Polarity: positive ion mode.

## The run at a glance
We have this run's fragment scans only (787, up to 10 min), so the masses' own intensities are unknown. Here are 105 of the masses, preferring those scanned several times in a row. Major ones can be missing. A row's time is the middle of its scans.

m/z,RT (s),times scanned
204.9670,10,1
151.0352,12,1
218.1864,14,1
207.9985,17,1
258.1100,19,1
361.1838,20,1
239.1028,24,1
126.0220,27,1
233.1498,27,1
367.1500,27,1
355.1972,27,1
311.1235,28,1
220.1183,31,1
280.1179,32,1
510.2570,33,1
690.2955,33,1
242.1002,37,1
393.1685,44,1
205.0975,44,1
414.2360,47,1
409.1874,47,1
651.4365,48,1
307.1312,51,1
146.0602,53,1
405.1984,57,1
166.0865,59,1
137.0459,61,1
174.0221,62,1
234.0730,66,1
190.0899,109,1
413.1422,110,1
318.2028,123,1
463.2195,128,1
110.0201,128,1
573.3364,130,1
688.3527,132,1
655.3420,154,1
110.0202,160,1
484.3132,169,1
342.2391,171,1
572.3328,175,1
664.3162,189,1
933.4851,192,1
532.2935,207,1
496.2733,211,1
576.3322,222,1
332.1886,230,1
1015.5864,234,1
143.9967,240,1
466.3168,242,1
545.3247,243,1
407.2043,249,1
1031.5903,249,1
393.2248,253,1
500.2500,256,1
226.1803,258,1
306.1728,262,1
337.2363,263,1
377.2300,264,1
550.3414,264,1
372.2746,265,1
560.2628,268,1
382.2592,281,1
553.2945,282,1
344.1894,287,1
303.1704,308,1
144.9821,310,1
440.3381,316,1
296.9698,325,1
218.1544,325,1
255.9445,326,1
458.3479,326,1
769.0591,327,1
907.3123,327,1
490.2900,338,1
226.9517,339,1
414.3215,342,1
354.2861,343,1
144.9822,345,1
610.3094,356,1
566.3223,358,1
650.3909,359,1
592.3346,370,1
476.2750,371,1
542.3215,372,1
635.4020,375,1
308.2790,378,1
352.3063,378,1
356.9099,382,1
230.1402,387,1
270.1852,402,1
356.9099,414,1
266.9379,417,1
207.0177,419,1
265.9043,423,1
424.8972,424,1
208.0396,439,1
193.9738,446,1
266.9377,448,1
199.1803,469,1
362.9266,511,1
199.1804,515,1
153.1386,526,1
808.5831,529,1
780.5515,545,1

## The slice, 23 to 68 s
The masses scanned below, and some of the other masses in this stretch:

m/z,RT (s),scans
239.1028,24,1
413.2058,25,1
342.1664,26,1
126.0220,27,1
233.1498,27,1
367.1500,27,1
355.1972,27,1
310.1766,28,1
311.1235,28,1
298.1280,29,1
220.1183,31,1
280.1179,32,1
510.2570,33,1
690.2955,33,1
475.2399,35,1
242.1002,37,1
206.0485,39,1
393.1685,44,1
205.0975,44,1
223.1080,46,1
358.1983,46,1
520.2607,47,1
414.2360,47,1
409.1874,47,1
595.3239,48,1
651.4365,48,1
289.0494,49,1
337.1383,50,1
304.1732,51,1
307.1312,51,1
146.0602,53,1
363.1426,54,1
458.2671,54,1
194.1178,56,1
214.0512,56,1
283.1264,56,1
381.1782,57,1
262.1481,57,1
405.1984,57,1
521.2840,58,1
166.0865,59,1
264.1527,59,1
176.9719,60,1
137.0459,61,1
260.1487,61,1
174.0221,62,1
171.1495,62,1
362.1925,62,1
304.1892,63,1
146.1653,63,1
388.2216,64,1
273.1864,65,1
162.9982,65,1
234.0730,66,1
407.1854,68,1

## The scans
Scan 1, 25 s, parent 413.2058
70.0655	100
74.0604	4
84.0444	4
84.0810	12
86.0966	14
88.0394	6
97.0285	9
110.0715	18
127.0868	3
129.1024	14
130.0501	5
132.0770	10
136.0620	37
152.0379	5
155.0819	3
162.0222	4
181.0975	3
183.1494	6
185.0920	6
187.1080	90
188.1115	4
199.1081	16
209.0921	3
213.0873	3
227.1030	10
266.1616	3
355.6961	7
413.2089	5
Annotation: Low-mass fragments fit 136.0620 C5H6N5+, 130.0501 C5H8NO3+, 129.1024 C6H13N2O+, 110.0715 C5H8N3+, 97.0285 C5H5O2+, 88.0394 C3H6NO2+, 86.0966 C5H12N+, 84.0810 C5H10N+, 70.0655 C4H8N+. Often a marker: 136.0620 (protonated adenine), 110.0715 (histidine immonium), 70.0655 (proline immonium); isomers are possible.

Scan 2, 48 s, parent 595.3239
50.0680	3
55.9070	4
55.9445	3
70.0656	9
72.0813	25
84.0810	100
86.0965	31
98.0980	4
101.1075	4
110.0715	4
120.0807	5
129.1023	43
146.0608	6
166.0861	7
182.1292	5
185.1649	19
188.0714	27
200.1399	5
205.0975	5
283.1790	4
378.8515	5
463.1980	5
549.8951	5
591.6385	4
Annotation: Low-mass fragments fit 129.1023 C6H13N2O+, 86.0965 C5H12N+, 84.0810 C5H10N+, 72.0813 C4H10N+, 70.0656 C4H8N+. Often a marker: 86.0965 (leucine or isoleucine immonium), 84.0810 (lysine or pipecolate immonium); isomers are possible.

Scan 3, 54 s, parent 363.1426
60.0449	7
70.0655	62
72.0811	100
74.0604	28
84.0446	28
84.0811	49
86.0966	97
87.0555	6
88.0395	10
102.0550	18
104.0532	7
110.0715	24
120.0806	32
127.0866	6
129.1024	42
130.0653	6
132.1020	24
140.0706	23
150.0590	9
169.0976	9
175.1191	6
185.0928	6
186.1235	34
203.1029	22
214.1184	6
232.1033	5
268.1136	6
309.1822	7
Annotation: Low-mass fragments fit 169.0976 C8H13N2O2+, 140.0706 C7H10NO2+, 132.1020 C6H14NO2+, 130.0653 C9H8N+, 129.1024 C6H13N2O+, 127.0866 C6H11N2O+, 120.0806 C8H10N+, 110.0715 C5H8N3+, 102.0550 C4H8NO2+, 88.0395 C3H6NO2+, 87.0555 C3H7N2O+, 86.0966 C5H12N+, 84.0811 C5H10N+, 84.0446 C4H6NO+, 74.0604 C3H8NO+, 72.0811 C4H10N+, 70.0655 C4H8N+, 60.0449 C2H6NO+. Often a marker: 120.0806 (phenylalanine immonium), 110.0715 (histidine immonium), 86.0966 (leucine or isoleucine immonium); isomers are possible.

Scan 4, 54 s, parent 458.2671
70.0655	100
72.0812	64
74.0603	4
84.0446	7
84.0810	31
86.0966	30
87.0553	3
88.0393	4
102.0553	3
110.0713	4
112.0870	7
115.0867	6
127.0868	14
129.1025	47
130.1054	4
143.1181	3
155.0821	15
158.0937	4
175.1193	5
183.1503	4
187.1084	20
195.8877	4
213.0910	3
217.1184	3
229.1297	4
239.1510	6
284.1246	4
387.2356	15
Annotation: Low-mass fragments fit 155.0821 C7H11N2O2+, 129.1025 C6H13N2O+, 127.0868 C6H11N2O+, 115.0867 C5H11N2O+, 112.0870 C5H10N3+, 86.0966 C5H12N+, 84.0810 C5H10N+, 84.0446 C4H6NO+, 72.0812 C4H10N+, 70.0655 C4H8N+. Often a marker: 86.0966 (leucine or isoleucine immonium), 84.0810 (lysine or pipecolate immonium), 70.0655 (proline immonium); isomers are possible.

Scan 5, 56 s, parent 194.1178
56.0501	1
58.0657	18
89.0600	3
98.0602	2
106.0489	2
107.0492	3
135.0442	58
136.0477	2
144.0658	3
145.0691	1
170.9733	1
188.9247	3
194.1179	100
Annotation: [M]+ of C11H16NO2; best candidate, uncertain: (4-carboxyphenyl)methyl-trimethylazanium, C[N+](C)(C)Cc1ccc(C(=O)O)cc1.
Possible structures for C11H16NO2 [M]+ (probability): (4-carboxyphenyl)methyl-trimethylazanium, C[N+](C)(C)Cc1ccc(C(=O)O)cc1 0.56; (3-carboxyphenyl)methyl-trimethylazanium, C[N+](C)(C)Cc1cccc(C(=O)O)c1 0.06; not listed 0.38
Peak formulas, by exact mass: m/z 58.0657 C3H8N+; m/z 107.0492 C7H7O+ loss of C4H9NO; m/z 135.0442 C8H7O2+ loss of C3H9N; m/z 194.1179 C11H16NO2+ (precursor)

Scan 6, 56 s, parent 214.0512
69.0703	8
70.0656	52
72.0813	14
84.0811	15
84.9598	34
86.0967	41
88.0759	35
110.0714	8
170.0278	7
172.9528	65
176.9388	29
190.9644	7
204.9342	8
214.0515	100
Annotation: The ion is C7H13NNaO3S+. Class: Carboxylic acids and derivatives. Another ion of the same compound would help confirm this.
Peak formulas, by exact mass: m/z 69.0703 C5H9+; m/z 70.0656 C4H8N+; m/z 72.0813 C4H10N+; m/z 84.0811 C5H10N+; m/z 86.0967 C5H12N+; m/z 88.0759 C4H10NO+; m/z 214.0515 C7H13NNaO3S+ (precursor)

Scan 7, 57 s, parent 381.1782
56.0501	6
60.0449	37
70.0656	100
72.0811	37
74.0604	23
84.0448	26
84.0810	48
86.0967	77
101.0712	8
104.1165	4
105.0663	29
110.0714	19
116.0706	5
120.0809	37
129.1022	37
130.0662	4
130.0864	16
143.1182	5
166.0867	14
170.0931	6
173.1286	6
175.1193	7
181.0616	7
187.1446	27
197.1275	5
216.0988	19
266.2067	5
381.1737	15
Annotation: Low-mass fragments fit 173.1286 C8H17N2O2+, 166.0867 C9H12NO2+, 130.0864 C6H12NO2+, 129.1022 C6H13N2O+, 120.0809 C8H10N+, 110.0714 C5H8N3+, 105.0663 C3H9N2O2+, 101.0712 C4H9N2O+, 86.0967 C5H12N+, 84.0810 C5H10N+, 84.0448 C4H6NO+, 74.0604 C3H8NO+, 72.0811 C4H10N+, 70.0656 C4H8N+, 60.0449 C2H6NO+, 56.0501 C3H6N+. Often a marker: 120.0809 (phenylalanine immonium), 110.0714 (histidine immonium), 86.0967 (leucine or isoleucine immonium); isomers are possible.

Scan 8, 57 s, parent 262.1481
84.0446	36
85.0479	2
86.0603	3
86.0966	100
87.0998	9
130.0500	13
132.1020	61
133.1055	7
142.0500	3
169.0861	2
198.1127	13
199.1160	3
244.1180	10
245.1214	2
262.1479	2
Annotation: Tentatively gamma-Glutamylleucine, CC(C)CC(NC(=O)CCC(N)C(=O)O)C(=O)O or a related isomer (C11H20N2O5, [M+H]+). What was isolated is the M+1 isotope of that ion.

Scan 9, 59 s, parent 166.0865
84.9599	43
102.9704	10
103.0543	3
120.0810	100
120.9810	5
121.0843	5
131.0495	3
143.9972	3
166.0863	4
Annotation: [M+H]+ of C9H11NO2; best candidate, uncertain: Phenylalanine, NC(Cc1ccccc1)C(=O)O.
Possible structures for C9H11NO2 [M+H]+ (probability): Phenylalanine, NC(Cc1ccccc1)C(=O)O 0.62; not listed 0.38
Peak formulas, by exact mass: m/z 120.0810 C8H10N+ loss of CH2O2; m/z 166.0863 C9H12NO2+ (precursor)

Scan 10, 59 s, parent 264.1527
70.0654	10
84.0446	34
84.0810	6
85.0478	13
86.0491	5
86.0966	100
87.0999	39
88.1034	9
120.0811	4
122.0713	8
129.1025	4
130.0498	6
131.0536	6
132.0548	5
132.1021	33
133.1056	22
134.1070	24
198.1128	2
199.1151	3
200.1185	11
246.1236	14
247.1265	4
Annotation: Low-mass fragments fit 122.0713 C6H8N3+, 86.0966 C5H12N+, 84.0810 C5H10N+, 70.0654 C4H8N+. Often a marker: 86.0966 (leucine or isoleucine immonium); isomers are possible.

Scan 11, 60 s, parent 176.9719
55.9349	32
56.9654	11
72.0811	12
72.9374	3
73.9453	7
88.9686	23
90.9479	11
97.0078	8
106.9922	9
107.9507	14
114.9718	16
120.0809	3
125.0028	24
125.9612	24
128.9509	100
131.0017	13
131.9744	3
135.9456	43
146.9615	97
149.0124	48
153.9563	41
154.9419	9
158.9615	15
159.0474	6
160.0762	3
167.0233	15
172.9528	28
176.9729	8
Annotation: Reads as inorganic or metal-containing ion.

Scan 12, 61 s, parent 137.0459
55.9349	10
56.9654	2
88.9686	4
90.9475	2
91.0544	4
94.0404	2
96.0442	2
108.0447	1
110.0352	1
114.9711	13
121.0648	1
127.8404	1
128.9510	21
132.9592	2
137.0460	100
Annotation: Best ion formula, uncertain: C5H5N4O+. This spectrum alone may not be enough to confirm it.

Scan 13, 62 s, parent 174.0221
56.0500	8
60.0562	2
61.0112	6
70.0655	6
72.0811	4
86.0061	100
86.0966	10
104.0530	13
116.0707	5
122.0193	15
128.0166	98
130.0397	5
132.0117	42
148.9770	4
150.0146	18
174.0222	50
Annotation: Likely formula C6H7NO3S ([M+H]+, ion C6H8NO3S+).
Possible structures for C6H7NO3S [M+H]+ (probability): CC(=O)C1=NC(C(=O)O)CS1 (in silico) 0.17; 7-oxo-4-thia-1-azabicyclo[3.2.0]heptane-2-carboxylic acid, O=C(O)C1CSC2CC(=O)N21 0.11; 7-oxo-4-thia-1-azabicyclo[3.2.0]heptane-3-carboxylic acid, O=C(O)C1CN2C(=O)CC2S1 0.04; not listed 0.68
Peak formulas, by exact mass: m/z 56.0500 C3H6N+; m/z 61.0112 C2H5S+; m/z 70.0655 C4H8N+; m/z 86.0061 C3H4NS+ loss of C3H4O3; m/z 128.0166 C5H6NOS+ loss of CH2O2; m/z 132.0117 C4H6NO2S+ loss of C2H2O; m/z 174.0222 C6H8NO3S+ (precursor)

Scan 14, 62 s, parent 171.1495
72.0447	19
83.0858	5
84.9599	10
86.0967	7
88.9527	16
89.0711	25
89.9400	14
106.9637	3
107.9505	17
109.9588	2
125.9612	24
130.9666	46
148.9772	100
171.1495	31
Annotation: Best ion formula, uncertain: C9H19N2O+. Much of the strong signal is not assigned to this ion.

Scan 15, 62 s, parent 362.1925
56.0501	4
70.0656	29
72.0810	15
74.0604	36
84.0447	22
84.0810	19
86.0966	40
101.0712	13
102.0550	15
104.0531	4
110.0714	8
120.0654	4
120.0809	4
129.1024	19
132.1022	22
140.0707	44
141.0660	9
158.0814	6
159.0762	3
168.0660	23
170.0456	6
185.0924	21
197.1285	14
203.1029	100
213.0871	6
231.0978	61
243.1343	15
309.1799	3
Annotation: Likely formula C15H27N3O7 ([M+H]+, ion C15H28N3O7+). Class: Polypeptides.
Possible structures for C15H27N3O7 [M+H]+ (probability): Thr-Glu-Leu, CC(C)CC(NC(=O)C(CCC(=O)O)NC(=O)C(N)C(C)O)C(=O)O 0.25; Thr-Glu-Ile, CCC(C)C(NC(=O)C(CCC(=O)O)NC(=O)C(N)C(C)O)C(=O)O 0.09; not listed 0.66
Peak formulas, by exact mass: m/z 70.0656 C4H8N+; m/z 72.0810 C4H10N+; m/z 74.0604 C3H8NO+; m/z 84.0447 C4H6NO+; m/z 84.0810 C5H10N+; m/z 86.0966 C5H12N+; m/z 101.0712 C4H9N2O+; m/z 102.0550 C4H8NO2+; m/z 110.0714 C5H8N3+; m/z 120.0809 C8H10N+; m/z 129.1024 C6H13N2O+; m/z 132.1022 C6H14NO2+; m/z 140.0707 C7H10NO2+; m/z 141.0660 C6H9N2O2+; m/z 158.0814 C7H12NO3+; m/z 168.0660 C8H10NO3+; m/z 170.0456 C7H8NO4+; m/z 185.0924 C8H13N2O3+; m/z 197.1285 C10H17N2O2+; m/z 203.1029 C8H15N2O4+; m/z 213.0871 C9H13N2O4+; m/z 231.0978 C9H15N2O5+; m/z 243.1343 C11H19N2O4+

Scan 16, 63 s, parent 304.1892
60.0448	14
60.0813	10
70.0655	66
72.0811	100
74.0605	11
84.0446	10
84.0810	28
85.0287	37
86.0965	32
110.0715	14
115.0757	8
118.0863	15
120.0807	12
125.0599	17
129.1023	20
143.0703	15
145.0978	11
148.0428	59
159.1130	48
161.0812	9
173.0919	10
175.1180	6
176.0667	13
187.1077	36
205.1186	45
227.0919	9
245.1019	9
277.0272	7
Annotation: Low-mass fragments fit 145.0978 C6H13N2O2+, 143.0703 C7H11O3+, 129.1023 C6H13N2O+, 125.0599 C7H9O2+, 120.0807 C8H10N+, 118.0863 C5H12NO2+, 115.0757 C6H11O2+, 110.0715 C5H8N3+, 86.0965 C5H12N+, 85.0287 C4H5O2+, 84.0810 C5H10N+, 84.0446 C4H6NO+, 74.0605 C3H8NO+, 72.0811 C4H10N+, 70.0655 C4H8N+, 60.0813 C3H10N+, 60.0448 C2H6NO+. Often a marker: 86.0965 (leucine or isoleucine immonium), 85.0287 (the acylcarnitine marker), 84.0810 (lysine or pipecolate immonium); isomers are possible.

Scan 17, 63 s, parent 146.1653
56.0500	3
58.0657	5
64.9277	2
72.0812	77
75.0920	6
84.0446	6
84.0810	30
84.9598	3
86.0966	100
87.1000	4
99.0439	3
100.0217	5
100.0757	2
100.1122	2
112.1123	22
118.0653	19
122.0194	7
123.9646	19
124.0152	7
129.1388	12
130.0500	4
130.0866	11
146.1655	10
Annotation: [M+H]+ of C7H19N3; best candidate, uncertain: spermidine, NCCCCNCCCN. Class: Organonitrogen compounds. A better scan would help confirm this.
Possible structures for C7H19N3 [M+H]+ (probability): spermidine, NCCCCNCCCN 0.63; not listed 0.37
Peak formulas, by exact mass: m/z 58.0657 C3H8N+ loss of C4H12N2; m/z 72.0812 C4H10N+ loss of C3H10N2; m/z 75.0920 C3H11N2+ loss of C4H9N; m/z 86.0966 C5H12N+ loss of C2H8N2; m/z 129.1388 C7H17N2+ loss of NH3; m/z 146.1655 C7H20N3+ (precursor)

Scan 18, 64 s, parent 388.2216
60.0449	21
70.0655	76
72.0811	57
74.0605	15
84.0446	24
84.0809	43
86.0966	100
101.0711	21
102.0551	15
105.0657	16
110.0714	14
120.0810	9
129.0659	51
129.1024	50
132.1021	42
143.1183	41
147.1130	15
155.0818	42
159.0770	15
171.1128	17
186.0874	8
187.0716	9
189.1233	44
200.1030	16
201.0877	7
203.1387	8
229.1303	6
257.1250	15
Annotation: Likely formula C16H29N5O6 ([M+H]+, ion C16H30N5O6+). Class: Polypeptides.
Peak formulas, by exact mass: m/z 60.0449 C2H6NO+; m/z 70.0655 C4H8N+; m/z 72.0811 C4H10N+; m/z 74.0605 C3H8NO+; m/z 84.0446 C4H6NO+; m/z 84.0809 C5H10N+; m/z 86.0966 C5H12N+; m/z 101.0711 C4H9N2O+; m/z 102.0551 C4H8NO2+; m/z 105.0657 C3H9N2O2+; m/z 110.0714 C5H8N3+; m/z 120.0810 C8H10N+; m/z 129.0659 C5H9N2O2+; m/z 129.1024 C6H13N2O+; m/z 132.1021 C6H14NO2+; m/z 143.1183 C7H15N2O+; m/z 147.1130 C6H15N2O2+; m/z 155.0818 C7H11N2O2+; m/z 159.0770 C6H11N2O3+; m/z 171.1128 C8H15N2O2+; m/z 186.0874 C7H12N3O3+; m/z 187.0716 C7H11N2O4+; m/z 189.1233 C8H17N2O3+; m/z 200.1030 C8H14N3O3+; m/z 201.0877 C8H13N2O4+; m/z 203.1387 C9H19N2O3+; m/z 229.1303 C9H17N4O3+; m/z 257.1250 C10H17N4O4+

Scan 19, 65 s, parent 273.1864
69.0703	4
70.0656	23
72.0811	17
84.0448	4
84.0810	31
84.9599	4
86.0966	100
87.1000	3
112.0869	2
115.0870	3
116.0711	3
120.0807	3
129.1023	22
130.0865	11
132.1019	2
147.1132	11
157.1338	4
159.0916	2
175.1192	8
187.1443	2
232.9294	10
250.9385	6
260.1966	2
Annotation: Low-mass fragments fit 72.0811 C4H10N+, 70.0656 C4H8N+. Often a marker: 70.0656 (proline immonium); isomers are possible.

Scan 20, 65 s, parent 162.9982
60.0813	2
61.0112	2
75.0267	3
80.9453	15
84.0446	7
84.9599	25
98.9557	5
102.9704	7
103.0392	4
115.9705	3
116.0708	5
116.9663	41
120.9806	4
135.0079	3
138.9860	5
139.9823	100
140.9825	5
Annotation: Reads as inorganic or metal-containing ion. A better scan would help confirm this.

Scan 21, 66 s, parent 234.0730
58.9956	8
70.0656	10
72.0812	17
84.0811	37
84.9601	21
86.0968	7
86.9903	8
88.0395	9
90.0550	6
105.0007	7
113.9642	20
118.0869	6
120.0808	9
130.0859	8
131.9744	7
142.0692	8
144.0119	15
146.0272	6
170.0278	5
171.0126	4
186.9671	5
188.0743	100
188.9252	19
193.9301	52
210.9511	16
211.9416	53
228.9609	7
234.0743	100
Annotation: Best ion formula, uncertain: C10H13NNaO4+. Another ion of the same compound would help confirm this. Much of the strong signal is not assigned to this ion.

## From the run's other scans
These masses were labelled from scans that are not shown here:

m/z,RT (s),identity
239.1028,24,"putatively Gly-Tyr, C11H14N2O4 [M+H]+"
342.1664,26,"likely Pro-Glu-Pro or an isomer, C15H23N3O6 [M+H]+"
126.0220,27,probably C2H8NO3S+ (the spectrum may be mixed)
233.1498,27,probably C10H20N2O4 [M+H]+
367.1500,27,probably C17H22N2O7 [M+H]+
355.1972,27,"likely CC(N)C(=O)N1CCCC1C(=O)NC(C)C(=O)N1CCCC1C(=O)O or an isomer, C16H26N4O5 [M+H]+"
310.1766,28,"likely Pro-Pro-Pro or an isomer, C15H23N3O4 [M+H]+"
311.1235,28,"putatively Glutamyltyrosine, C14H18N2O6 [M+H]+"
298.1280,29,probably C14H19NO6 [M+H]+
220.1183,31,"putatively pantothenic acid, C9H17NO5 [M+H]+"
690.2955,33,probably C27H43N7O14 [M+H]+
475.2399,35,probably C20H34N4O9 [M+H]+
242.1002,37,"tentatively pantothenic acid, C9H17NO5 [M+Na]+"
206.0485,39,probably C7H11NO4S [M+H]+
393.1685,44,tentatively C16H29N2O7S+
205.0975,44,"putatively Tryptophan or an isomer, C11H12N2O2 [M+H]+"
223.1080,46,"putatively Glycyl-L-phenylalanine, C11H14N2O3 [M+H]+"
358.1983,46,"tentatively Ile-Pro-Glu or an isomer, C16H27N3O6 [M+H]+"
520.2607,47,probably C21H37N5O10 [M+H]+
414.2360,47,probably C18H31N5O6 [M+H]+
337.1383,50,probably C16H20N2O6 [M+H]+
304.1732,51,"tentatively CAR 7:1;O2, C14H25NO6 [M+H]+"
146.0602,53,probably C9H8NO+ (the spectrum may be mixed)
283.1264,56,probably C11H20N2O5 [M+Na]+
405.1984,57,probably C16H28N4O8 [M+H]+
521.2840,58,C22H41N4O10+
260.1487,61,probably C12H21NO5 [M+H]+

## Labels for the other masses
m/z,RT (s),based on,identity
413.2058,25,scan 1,not assigned
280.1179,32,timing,probably [M+H-H2O]+ of the molecule that gives 298.1280 (C14H19NO6)
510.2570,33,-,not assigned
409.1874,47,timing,probably [2M+H]+ of the molecule that gives 205.0975 (putatively Tryptophan or an isomer)
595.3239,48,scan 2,not assigned
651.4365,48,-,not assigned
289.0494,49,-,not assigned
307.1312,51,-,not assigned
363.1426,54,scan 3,not assigned
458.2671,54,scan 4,not assigned
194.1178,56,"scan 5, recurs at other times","tentatively (4-carboxyphenyl)methyl-trimethylazanium, C11H16NO2 [M]+, usually a lab contaminant (perhaps background, or a peak's tail)"
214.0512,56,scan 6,probably C7H13NNaO3S+
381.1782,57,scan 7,not assigned
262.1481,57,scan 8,perhaps an isotope peak of C11H21N2O5+
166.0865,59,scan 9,"tentatively Phenylalanine, C9H11NO2 [M+H]+"
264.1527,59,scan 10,not assigned
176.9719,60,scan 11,probably an inorganic or metal-containing ion
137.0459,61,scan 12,tentatively C5H5N4O+
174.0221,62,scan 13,probably C6H7NO3S [M+H]+
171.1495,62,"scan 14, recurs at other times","tentatively C9H19N2O+ (the spectrum may be mixed) (perhaps background, or a peak's tail)"
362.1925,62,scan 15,probably C15H27N3O7 [M+H]+
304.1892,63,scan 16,not assigned
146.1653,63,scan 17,"tentatively spermidine, C7H19N3 [M+H]+"
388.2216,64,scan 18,probably C16H29N5O6 [M+H]+
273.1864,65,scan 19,not assigned
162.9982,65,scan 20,probably an inorganic or metal-containing ion
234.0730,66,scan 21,tentatively C10H13NNaO4+ (the spectrum may be mixed)
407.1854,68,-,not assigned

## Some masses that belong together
- At 29 s, 2 masses probably come from one molecule, C14H19NO6: 298.1280 [M+H]+ and 280.1179 [M+H-H2O]+.
- At 44 s, 2 masses probably come from one molecule, putatively Tryptophan or an isomer (C11H12N2O2): 205.0975 [M+H]+ and 409.1874 [2M+H]+.